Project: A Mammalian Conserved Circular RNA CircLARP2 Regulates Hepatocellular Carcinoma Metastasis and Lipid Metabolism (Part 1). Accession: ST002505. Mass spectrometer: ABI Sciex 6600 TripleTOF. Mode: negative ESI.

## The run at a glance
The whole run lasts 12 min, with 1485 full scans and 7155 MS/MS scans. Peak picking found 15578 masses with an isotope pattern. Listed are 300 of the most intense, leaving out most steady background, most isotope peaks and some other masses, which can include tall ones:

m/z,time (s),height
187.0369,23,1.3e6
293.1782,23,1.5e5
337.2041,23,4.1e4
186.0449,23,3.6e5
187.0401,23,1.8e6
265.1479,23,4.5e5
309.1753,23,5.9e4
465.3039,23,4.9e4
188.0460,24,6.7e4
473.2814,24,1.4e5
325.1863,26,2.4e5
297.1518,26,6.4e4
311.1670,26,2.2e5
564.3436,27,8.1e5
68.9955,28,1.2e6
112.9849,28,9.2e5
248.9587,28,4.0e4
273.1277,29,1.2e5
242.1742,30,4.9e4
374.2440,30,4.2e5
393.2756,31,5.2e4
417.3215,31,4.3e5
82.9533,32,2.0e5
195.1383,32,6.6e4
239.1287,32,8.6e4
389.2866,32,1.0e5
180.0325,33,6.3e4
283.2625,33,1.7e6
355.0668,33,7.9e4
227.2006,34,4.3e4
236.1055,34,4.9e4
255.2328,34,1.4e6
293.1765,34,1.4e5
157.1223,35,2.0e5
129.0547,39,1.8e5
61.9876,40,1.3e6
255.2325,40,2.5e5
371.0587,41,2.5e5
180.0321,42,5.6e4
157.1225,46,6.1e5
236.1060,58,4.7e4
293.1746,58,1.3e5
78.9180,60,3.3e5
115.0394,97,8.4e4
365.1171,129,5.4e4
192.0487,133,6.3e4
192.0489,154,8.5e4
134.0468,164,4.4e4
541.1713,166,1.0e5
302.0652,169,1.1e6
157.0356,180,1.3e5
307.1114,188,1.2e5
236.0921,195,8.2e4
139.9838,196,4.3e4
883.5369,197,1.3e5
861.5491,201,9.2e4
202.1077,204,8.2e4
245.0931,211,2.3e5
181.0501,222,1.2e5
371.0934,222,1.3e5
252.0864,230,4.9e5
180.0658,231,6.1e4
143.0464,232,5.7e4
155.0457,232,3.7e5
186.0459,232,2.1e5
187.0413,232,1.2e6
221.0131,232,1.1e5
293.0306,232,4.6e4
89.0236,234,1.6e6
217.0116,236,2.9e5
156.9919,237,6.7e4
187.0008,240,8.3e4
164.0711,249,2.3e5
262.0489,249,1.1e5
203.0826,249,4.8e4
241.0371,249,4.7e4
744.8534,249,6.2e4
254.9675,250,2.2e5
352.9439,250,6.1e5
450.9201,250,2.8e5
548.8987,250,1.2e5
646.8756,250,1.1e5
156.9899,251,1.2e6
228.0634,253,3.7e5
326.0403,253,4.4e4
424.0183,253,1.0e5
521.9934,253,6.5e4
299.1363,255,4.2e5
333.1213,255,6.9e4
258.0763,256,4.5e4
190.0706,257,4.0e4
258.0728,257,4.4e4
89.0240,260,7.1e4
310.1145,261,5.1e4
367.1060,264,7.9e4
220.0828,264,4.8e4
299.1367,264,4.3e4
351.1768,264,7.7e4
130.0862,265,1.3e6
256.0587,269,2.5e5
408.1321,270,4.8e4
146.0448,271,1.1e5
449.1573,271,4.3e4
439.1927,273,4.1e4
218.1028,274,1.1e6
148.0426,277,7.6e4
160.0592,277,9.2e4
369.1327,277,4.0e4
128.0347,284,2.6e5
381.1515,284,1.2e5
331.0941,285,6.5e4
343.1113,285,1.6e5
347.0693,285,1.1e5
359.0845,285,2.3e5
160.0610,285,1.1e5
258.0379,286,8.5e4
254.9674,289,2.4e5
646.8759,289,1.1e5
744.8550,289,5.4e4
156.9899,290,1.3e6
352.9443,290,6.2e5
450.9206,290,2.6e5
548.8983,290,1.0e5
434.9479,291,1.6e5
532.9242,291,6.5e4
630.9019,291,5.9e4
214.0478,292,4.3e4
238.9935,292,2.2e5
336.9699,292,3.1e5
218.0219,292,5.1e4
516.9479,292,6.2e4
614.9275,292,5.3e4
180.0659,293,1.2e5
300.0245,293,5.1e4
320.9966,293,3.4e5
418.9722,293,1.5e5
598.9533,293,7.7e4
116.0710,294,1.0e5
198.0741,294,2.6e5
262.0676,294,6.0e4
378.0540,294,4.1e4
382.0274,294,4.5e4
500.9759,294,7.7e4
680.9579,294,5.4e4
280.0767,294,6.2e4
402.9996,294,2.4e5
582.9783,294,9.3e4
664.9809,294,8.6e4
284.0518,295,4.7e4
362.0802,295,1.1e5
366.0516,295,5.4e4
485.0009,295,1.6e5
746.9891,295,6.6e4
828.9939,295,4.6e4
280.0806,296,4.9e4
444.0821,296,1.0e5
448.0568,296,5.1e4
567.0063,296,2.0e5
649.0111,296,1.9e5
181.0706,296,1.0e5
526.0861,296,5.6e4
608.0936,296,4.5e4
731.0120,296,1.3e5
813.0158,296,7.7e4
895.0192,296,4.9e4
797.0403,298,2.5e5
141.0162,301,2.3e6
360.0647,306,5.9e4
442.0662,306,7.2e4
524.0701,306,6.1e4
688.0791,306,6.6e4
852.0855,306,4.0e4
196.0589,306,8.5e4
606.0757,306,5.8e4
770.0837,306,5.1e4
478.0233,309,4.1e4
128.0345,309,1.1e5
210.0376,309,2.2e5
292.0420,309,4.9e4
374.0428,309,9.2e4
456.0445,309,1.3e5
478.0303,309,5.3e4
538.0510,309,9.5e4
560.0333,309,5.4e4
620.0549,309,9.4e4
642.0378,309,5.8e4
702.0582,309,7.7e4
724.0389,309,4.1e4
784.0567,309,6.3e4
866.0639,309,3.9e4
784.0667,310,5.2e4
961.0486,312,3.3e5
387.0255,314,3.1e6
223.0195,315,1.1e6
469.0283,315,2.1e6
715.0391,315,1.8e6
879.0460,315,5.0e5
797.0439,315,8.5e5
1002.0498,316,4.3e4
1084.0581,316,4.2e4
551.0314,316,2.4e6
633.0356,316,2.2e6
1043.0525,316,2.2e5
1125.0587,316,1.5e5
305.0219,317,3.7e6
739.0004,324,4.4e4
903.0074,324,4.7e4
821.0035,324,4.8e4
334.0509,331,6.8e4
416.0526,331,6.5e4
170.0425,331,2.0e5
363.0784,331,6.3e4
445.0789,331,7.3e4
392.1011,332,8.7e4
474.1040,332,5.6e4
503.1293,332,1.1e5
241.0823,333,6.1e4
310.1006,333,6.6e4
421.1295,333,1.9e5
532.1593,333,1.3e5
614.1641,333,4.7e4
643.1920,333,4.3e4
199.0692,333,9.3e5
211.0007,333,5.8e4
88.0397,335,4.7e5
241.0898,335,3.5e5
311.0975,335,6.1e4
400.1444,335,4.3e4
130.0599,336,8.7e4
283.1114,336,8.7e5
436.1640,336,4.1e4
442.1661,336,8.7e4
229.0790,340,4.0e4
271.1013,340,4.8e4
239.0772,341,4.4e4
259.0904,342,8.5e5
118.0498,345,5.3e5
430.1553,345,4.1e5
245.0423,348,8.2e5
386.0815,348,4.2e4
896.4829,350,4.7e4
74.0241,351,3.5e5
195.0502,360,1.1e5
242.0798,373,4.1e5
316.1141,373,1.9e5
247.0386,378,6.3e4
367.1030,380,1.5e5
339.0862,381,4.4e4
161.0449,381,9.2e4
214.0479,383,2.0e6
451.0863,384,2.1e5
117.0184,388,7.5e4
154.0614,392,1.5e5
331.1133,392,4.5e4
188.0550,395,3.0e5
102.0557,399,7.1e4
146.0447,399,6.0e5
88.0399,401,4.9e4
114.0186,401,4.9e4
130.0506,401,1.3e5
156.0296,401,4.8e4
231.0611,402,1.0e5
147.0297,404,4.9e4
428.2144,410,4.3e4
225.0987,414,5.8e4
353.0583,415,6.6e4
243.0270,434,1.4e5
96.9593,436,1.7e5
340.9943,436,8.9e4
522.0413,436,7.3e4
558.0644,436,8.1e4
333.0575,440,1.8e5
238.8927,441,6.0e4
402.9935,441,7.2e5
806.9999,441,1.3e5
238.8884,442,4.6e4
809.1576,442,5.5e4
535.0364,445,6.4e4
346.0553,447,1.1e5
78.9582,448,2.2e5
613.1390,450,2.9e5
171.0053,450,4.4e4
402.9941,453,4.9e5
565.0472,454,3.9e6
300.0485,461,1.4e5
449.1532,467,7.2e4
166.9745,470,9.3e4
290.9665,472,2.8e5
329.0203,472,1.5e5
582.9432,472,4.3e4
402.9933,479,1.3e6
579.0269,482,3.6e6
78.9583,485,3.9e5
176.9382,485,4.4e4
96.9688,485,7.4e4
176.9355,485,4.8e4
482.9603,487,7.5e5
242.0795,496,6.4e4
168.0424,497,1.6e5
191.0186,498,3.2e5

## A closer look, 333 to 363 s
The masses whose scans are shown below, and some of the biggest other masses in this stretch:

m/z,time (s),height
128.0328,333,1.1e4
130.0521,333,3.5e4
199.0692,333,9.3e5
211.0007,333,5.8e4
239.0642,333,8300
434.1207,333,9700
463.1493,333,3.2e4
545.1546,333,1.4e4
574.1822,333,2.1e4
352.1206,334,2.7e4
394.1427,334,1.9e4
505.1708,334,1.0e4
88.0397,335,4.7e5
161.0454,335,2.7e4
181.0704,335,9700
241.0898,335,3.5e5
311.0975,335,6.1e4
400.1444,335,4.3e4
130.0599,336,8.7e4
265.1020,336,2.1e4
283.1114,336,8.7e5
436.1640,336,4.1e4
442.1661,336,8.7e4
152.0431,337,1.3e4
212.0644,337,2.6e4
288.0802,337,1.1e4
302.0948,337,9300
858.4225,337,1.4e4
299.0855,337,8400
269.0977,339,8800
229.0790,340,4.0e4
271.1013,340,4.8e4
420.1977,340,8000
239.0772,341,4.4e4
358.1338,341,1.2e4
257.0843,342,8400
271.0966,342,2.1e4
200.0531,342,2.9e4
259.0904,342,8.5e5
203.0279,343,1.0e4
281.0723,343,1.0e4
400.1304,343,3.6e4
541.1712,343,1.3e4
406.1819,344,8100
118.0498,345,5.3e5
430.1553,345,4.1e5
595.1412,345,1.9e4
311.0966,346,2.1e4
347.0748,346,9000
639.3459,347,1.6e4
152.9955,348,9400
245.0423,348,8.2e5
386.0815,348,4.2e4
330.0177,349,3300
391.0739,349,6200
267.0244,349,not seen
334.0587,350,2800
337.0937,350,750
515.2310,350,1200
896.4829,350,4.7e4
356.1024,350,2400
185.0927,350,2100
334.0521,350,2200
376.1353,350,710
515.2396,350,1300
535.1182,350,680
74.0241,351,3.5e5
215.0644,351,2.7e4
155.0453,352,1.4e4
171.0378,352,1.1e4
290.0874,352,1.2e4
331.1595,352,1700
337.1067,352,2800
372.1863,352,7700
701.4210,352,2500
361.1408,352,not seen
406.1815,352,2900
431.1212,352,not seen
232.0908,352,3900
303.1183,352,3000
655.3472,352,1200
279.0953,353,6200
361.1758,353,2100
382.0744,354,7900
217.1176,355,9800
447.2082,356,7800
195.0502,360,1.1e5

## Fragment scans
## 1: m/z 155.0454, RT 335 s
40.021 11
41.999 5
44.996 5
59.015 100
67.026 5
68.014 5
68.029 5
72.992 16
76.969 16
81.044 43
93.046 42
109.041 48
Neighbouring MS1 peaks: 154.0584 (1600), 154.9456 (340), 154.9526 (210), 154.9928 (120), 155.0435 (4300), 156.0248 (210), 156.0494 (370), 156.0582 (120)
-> The ion is C6H7N2O3-.
Peak formulas, by exact mass: m/z 109.041 C5H5N2O- loss of CH2O2; m/z 93.046 C5H5N2- loss of CH2O3; m/z 68.014 C3H2NO- loss of C3H5NO2; m/z 59.015 C2H3O2- loss of C4H4N2O; m/z 41.999 CNO-

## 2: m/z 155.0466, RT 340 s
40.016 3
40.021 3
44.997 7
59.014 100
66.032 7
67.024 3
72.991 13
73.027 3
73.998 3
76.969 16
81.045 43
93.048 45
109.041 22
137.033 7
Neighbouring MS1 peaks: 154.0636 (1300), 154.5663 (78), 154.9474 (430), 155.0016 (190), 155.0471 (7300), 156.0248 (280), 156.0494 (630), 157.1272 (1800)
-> The ion is C6H7N2O3-.
Peak formulas, by exact mass: m/z 109.041 C5H5N2O- loss of CH2O2; m/z 81.045 C4H5N2- loss of C2H2O3; m/z 59.014 C2H3O2- loss of C4H4N2O; m/z 44.997 CHO2-

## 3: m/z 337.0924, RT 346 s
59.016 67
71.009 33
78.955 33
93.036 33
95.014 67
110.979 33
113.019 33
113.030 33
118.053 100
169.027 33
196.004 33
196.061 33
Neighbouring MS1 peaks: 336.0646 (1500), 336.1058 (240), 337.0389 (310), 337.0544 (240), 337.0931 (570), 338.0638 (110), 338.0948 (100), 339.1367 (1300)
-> The ion is C16H17O8-. Much of the strong signal is not assigned to this ion. The spectrum may be mixed.

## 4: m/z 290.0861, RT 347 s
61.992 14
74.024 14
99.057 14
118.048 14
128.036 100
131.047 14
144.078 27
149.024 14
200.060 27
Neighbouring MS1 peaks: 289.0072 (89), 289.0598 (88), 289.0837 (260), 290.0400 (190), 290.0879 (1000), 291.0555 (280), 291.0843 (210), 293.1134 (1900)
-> Ion C11H16NO8-, likely [M-H]- of C11H17NO8; structure open. This scan alone may not settle the call.
Peak formulas, by exact mass: m/z 149.024 C8H5O3-; m/z 128.036 C5H6NO3-; m/z 74.024 C2H4NO2-

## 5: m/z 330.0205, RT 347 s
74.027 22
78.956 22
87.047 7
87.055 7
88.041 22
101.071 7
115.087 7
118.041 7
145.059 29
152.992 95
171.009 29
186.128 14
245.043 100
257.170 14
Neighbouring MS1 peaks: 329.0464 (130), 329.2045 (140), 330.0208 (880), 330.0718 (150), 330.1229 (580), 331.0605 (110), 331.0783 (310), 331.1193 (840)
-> Small ions: 115.087 C5H11N2O-, 101.071 C4H9N2O-, 88.041 C3H6NO2-. The spectrum may be mixed.

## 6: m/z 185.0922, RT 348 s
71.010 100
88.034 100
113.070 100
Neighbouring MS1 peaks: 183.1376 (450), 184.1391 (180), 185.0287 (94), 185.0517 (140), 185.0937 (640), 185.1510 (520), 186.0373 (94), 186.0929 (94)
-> Ion formula probably C8H13N2O3-. This scan alone may not settle the call. Much of the strong signal is not assigned to this ion. The spectrum may be mixed.

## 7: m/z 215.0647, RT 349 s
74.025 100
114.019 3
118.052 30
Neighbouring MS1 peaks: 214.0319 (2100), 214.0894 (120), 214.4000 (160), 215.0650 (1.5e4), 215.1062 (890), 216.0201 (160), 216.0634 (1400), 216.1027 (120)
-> Small ions: 118.052 C4H8NO3-, 74.025 C2H4NO2-. Commonly read as 74.025 (glycinate), though other structures fit.

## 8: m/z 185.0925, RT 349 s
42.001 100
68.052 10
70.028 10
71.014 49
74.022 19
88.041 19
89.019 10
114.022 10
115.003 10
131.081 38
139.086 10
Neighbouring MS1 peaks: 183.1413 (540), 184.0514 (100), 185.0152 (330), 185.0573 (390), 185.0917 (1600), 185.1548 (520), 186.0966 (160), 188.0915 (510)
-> Ion formula probably C8H13N2O3-. This scan alone may not settle the call. Much of the strong signal is not assigned to this ion.

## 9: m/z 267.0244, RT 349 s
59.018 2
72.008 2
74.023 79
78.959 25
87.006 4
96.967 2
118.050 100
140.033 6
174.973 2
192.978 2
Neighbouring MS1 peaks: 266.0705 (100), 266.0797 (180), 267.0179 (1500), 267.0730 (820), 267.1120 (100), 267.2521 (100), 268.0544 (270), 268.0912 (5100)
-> The ion is C6H13NaO8P-. Another ion of the same compound would help confirm this. Much of the strong signal is not assigned to this ion.

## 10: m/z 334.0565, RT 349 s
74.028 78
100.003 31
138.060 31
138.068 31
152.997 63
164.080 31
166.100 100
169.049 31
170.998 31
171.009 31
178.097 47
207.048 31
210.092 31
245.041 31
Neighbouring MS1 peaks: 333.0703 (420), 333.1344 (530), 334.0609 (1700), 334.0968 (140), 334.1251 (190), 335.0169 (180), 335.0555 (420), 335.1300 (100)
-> Ion formula probably C9H13N5O7P-. This scan alone may not settle the call.

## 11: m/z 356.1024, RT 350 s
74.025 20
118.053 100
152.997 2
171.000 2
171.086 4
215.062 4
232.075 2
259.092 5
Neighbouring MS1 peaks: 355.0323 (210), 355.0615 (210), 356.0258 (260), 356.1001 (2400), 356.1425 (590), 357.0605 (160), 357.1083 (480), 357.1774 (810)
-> Small ions: 74.025 C2H4NO2-. Commonly read as 74.025 (glycinate), though other structures fit.

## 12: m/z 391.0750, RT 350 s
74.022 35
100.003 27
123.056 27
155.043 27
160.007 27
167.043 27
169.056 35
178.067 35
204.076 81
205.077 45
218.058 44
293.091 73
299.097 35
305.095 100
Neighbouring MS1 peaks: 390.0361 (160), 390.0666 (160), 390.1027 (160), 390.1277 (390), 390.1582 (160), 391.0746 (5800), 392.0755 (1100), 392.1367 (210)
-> Small ions: 100.003 C3H2NO3-.

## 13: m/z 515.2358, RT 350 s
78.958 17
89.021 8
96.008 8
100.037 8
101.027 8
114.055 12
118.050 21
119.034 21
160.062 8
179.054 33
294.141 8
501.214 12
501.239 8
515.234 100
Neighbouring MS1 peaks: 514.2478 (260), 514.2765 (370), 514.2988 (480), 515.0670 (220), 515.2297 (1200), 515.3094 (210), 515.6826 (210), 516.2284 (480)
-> Small ions: 118.050 C4H8NO3-, 114.055 C5H8NO2-.

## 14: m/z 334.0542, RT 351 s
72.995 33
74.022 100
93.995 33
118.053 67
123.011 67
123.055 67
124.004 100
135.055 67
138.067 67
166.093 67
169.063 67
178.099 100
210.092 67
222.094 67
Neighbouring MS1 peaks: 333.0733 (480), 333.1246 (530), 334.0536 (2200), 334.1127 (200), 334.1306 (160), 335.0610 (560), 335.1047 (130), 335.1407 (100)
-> Ion formula probably C9H13N5O7P-. This scan alone may not settle the call.
Peak formulas, by exact mass: m/z 178.099 C9H12N3O-; m/z 138.067 C6H8N3O-; m/z 135.055 C7H7N2O-

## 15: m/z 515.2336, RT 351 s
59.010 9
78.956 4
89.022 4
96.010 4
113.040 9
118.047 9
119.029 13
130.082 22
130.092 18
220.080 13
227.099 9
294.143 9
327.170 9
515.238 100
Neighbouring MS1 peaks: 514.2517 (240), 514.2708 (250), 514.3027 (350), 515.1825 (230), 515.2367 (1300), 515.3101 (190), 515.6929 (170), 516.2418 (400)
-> Small ions: 113.040 C9H5-, 96.010 C4H2NO2-. The spectrum may be mixed.

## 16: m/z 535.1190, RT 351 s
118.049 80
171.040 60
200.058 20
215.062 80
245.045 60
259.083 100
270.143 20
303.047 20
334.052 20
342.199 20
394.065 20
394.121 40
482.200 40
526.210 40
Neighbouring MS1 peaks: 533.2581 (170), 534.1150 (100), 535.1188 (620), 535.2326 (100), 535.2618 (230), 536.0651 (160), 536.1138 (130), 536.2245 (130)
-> The ion is C18H20N10O8P-. Another ion of the same compound would help confirm this.
Peak formulas, by exact mass: m/z 171.040 C6H7N2O4-

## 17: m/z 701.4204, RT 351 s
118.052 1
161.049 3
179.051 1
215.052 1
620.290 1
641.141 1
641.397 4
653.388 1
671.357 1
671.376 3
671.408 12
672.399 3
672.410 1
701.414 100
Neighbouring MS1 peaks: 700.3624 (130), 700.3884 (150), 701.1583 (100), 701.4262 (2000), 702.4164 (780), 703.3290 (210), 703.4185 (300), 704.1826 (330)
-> Losses from the precursor: CH2O to 671.408, C2H4O2 to 641.397. Small ions: 118.052 C4H8NO3-. Candidate ion formulas, none certain: C35H61N2O12- 0.20.

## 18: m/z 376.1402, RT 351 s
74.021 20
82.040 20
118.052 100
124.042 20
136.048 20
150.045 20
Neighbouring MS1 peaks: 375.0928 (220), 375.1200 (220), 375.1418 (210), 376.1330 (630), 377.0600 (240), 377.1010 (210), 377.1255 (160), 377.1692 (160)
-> Ion formula probably C19H22NO7-.
Peak formulas, by exact mass: m/z 118.052 C4H8NO3-

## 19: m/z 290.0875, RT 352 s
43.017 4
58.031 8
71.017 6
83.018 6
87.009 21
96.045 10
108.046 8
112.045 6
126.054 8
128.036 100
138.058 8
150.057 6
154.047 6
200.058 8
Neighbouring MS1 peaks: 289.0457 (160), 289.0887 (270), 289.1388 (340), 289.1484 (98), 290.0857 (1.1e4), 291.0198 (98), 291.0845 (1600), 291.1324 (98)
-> Ion C11H16NO8-, likely [M-H]- of C11H17NO8; structure open. This scan alone may not settle the call.
Candidates for C11H17NO8 [M-H]-, with the chance of each: 5-N-Acetyl-2-deoxy-2,3-didehydro-neuraminic acid, CC(=O)NC1C(O)C=C(C(=O)O)OC1C(O)C(O)CO (0.30); N-acetyl-2,7-anhydro-alpha-neuraminic acid, CC(=O)NC1C(O)CC2(C(=O)O)OC(C(O)CO)C1O2 (0.09); C=C(OC1C(O)C(CO)OC(O)C1NC(C)=O)C(=O)O (0.07); CC(=O)NC1C=C(C(=O)O)OC(C(O)C(O)CO)C1O (0.06); not listed (0.48)
Peak formulas, by exact mass: m/z 128.036 C5H6NO3-; m/z 108.046 C6H6NO-; m/z 96.045 C5H6NO-; m/z 87.009 C3H3O3-

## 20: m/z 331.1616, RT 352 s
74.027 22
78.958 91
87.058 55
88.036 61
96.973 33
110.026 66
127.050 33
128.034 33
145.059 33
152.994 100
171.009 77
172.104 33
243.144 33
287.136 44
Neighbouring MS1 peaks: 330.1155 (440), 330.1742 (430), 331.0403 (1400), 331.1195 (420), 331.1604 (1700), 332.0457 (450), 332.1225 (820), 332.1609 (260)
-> Ion formula probably C13H23N4O6-. The call may need more than this one scan. The spectrum may be mixed.

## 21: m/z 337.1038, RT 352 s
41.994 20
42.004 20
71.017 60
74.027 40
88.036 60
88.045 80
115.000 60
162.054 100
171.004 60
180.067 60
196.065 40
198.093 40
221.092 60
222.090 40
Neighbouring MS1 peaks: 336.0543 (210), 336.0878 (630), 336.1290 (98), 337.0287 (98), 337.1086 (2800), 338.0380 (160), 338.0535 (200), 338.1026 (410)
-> Ion C15H17N2O7-, likely [M-H]- of C15H18N2O7; structure open.

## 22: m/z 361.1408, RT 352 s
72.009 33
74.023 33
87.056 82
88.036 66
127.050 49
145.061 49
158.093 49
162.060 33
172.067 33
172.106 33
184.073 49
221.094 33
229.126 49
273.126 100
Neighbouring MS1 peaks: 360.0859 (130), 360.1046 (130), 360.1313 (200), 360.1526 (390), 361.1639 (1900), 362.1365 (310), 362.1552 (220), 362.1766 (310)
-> Small ions: 145.061 C5H9N2O3-, 87.056 C3H7N2O-, 72.009 C2H2NO2-.

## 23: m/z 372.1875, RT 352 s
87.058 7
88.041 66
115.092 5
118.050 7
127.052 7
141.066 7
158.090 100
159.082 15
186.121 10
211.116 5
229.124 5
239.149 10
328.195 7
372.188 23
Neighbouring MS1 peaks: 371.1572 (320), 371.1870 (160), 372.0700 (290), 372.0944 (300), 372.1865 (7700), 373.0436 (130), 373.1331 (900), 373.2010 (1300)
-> Ion formula probably C15H26N5O6-. This scan alone may not settle the call.

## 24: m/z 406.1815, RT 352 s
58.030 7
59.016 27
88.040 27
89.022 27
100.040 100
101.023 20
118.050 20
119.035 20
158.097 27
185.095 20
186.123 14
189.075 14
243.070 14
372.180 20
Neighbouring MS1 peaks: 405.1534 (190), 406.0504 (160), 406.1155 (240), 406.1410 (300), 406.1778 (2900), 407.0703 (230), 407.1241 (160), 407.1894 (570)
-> Ion C16H28N3O9-, likely [M-H]- of C16H29N3O9; structure open. This scan alone may not settle the call.
Peak formulas, by exact mass: m/z 185.095 C11H11N3-•; m/z 158.097 C11H12N-; m/z 119.035 C4H7O4-; m/z 118.050 C4H8NO3-; m/z 100.040 C4H6NO2-; m/z 88.040 C3H6NO2-; m/z 58.030 C2H4NO-

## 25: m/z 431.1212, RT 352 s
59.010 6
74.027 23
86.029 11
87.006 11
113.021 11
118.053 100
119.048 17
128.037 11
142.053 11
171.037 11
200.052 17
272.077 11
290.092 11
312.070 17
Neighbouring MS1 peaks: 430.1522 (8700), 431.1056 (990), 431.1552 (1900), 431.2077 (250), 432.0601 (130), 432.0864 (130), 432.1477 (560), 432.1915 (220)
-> Not annotated.

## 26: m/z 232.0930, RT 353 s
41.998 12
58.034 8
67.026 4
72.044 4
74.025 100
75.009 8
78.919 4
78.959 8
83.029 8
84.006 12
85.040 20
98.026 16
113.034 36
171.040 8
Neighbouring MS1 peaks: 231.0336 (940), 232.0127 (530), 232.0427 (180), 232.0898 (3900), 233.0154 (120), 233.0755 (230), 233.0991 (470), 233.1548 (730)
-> Ion formula probably C8H14N3O5-.
Peak formulas, by exact mass: m/z 171.040 C6H7N2O4- loss of C2H7NO; m/z 113.034 C4H5N2O2-; m/z 85.040 C3H5N2O-; m/z 75.009 C2H3O3-; m/z 74.025 C2H4NO2-; m/z 41.998 CNO-

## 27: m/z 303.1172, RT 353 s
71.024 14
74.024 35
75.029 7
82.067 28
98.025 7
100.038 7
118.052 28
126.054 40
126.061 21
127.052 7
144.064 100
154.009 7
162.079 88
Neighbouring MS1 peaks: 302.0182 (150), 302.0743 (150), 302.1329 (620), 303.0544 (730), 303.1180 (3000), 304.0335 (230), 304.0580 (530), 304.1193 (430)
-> Small ions: 118.052 C4H8NO3-, 98.025 C4H4NO2-, 82.067 C5H8N-, 74.024 C2H4NO2-, 71.024 C2H3N2O-. Commonly read as 74.024 (glycinate), though other structures fit.

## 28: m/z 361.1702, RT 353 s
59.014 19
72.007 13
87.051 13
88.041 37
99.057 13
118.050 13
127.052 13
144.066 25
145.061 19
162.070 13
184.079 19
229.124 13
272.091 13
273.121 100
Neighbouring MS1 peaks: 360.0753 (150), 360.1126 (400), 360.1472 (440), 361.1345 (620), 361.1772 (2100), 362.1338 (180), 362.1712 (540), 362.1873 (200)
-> Small ions: 145.061 C5H9N2O3-, 144.066 C6H10NO3-, 118.050 C4H8NO3-, 99.057 C4H7N2O-, 88.041 C3H6NO2-, 59.014 C2H3O2-.

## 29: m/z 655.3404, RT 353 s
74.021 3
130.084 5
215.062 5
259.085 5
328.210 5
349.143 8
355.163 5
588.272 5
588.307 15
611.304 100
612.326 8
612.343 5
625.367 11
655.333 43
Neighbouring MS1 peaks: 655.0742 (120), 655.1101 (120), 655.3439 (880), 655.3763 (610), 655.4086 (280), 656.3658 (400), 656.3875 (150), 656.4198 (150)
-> Ion formula probably C28H47N8O10-. Another ion of the same compound would help confirm this. The spectrum may be mixed.
Peak formulas, by exact mass: m/z 611.304 C27H43N6O10- loss of CH4N2

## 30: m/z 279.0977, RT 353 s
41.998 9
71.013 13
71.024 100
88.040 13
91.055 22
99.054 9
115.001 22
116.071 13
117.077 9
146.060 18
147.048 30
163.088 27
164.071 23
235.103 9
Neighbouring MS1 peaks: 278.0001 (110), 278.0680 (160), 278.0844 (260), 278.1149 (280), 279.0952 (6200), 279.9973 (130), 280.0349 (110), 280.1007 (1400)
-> The ion is C13H15N2O5-.
Peak formulas, by exact mass: m/z 164.071 C9H10NO2-; m/z 163.088 C9H11N2O-; m/z 116.071 C5H10NO2-; m/z 91.055 C7H7-; m/z 88.040 C3H6NO2-; m/z 71.024 C2H3N2O-; m/z 41.998 CNO-

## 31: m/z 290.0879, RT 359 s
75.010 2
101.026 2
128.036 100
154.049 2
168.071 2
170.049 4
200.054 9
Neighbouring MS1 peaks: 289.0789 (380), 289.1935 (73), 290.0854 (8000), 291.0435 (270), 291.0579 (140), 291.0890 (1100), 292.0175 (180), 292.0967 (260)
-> Ion C11H16NO8-, likely [M-H]- of C11H17NO8; structure open.
Peak formulas, by exact mass: m/z 128.036 C5H6NO3-

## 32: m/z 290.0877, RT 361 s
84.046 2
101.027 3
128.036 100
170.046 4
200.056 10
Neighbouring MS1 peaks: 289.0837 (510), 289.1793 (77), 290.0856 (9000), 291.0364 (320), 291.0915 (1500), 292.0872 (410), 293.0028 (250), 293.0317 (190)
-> Ion C11H16NO8-, likely [M-H]- of C11H17NO8; structure open.
Peak formulas, by exact mass: m/z 200.056 C8H10NO5- loss of C3H6O3; m/z 128.036 C5H6NO3-

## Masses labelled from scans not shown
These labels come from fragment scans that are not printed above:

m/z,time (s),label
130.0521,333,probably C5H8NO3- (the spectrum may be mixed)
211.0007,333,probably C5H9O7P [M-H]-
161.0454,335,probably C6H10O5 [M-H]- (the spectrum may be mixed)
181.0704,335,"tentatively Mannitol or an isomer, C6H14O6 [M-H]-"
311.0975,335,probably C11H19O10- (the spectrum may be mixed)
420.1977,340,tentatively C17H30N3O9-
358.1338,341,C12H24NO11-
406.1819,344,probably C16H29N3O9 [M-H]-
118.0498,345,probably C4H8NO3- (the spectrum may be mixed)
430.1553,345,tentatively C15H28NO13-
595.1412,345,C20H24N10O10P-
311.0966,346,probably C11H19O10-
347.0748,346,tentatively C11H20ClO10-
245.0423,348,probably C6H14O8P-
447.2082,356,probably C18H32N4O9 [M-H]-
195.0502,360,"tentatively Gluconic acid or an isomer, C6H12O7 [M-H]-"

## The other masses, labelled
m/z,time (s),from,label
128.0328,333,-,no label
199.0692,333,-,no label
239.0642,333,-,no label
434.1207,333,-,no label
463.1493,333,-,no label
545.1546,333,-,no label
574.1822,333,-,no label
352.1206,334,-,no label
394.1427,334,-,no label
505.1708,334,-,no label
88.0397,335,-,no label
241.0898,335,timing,probably [M+CH3COO]- of the molecule that gives 181.0704 (tentatively Mannitol or an isomer)
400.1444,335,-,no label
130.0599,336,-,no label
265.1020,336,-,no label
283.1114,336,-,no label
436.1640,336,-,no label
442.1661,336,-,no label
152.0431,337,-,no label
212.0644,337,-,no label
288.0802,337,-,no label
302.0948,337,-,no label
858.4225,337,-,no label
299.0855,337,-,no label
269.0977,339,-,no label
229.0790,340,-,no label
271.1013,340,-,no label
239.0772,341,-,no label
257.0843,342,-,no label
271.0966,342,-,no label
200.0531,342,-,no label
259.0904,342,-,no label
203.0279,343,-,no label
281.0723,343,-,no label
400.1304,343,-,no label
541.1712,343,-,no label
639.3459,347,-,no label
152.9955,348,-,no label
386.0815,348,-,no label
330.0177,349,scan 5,no label
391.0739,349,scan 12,no label
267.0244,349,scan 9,"probably C6H13NaO8P- (the spectrum may be mixed) (not in the survey scan, so doubtful)"
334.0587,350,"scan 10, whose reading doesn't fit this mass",no label
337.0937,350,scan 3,probably C16H17O8- (the spectrum may be mixed)
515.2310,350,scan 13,no label
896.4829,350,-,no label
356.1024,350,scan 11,no label
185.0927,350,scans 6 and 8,tentatively C8H13N2O3- (the spectrum may be mixed)
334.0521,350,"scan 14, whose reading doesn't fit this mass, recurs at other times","no label (perhaps background, or a peak's tail)"
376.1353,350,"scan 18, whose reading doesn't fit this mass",no label
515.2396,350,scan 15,no label
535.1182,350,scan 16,probably C18H20N10O8P-
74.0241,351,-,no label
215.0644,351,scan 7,no label
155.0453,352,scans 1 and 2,C6H7N2O3-
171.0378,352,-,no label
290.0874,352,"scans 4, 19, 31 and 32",probably C11H17NO8 [M-H]-
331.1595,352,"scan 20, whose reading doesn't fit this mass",no label
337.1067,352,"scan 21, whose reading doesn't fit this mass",no label
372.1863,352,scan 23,tentatively C15H26N5O6-
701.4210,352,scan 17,no label
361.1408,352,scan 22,no label
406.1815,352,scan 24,probably C16H29N3O9 [M-H]-
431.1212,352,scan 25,no label
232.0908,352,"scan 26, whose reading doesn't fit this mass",no label
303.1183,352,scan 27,no label
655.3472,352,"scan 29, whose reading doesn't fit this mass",no label
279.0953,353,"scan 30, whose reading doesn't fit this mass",no label
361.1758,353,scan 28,no label
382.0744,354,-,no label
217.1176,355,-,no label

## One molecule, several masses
- At 335 s, 2 masses probably come from one molecule, tentatively Mannitol or an isomer (C6H14O6): 181.0704 [M-H]- and 241.0898 [M+CH3COO]-.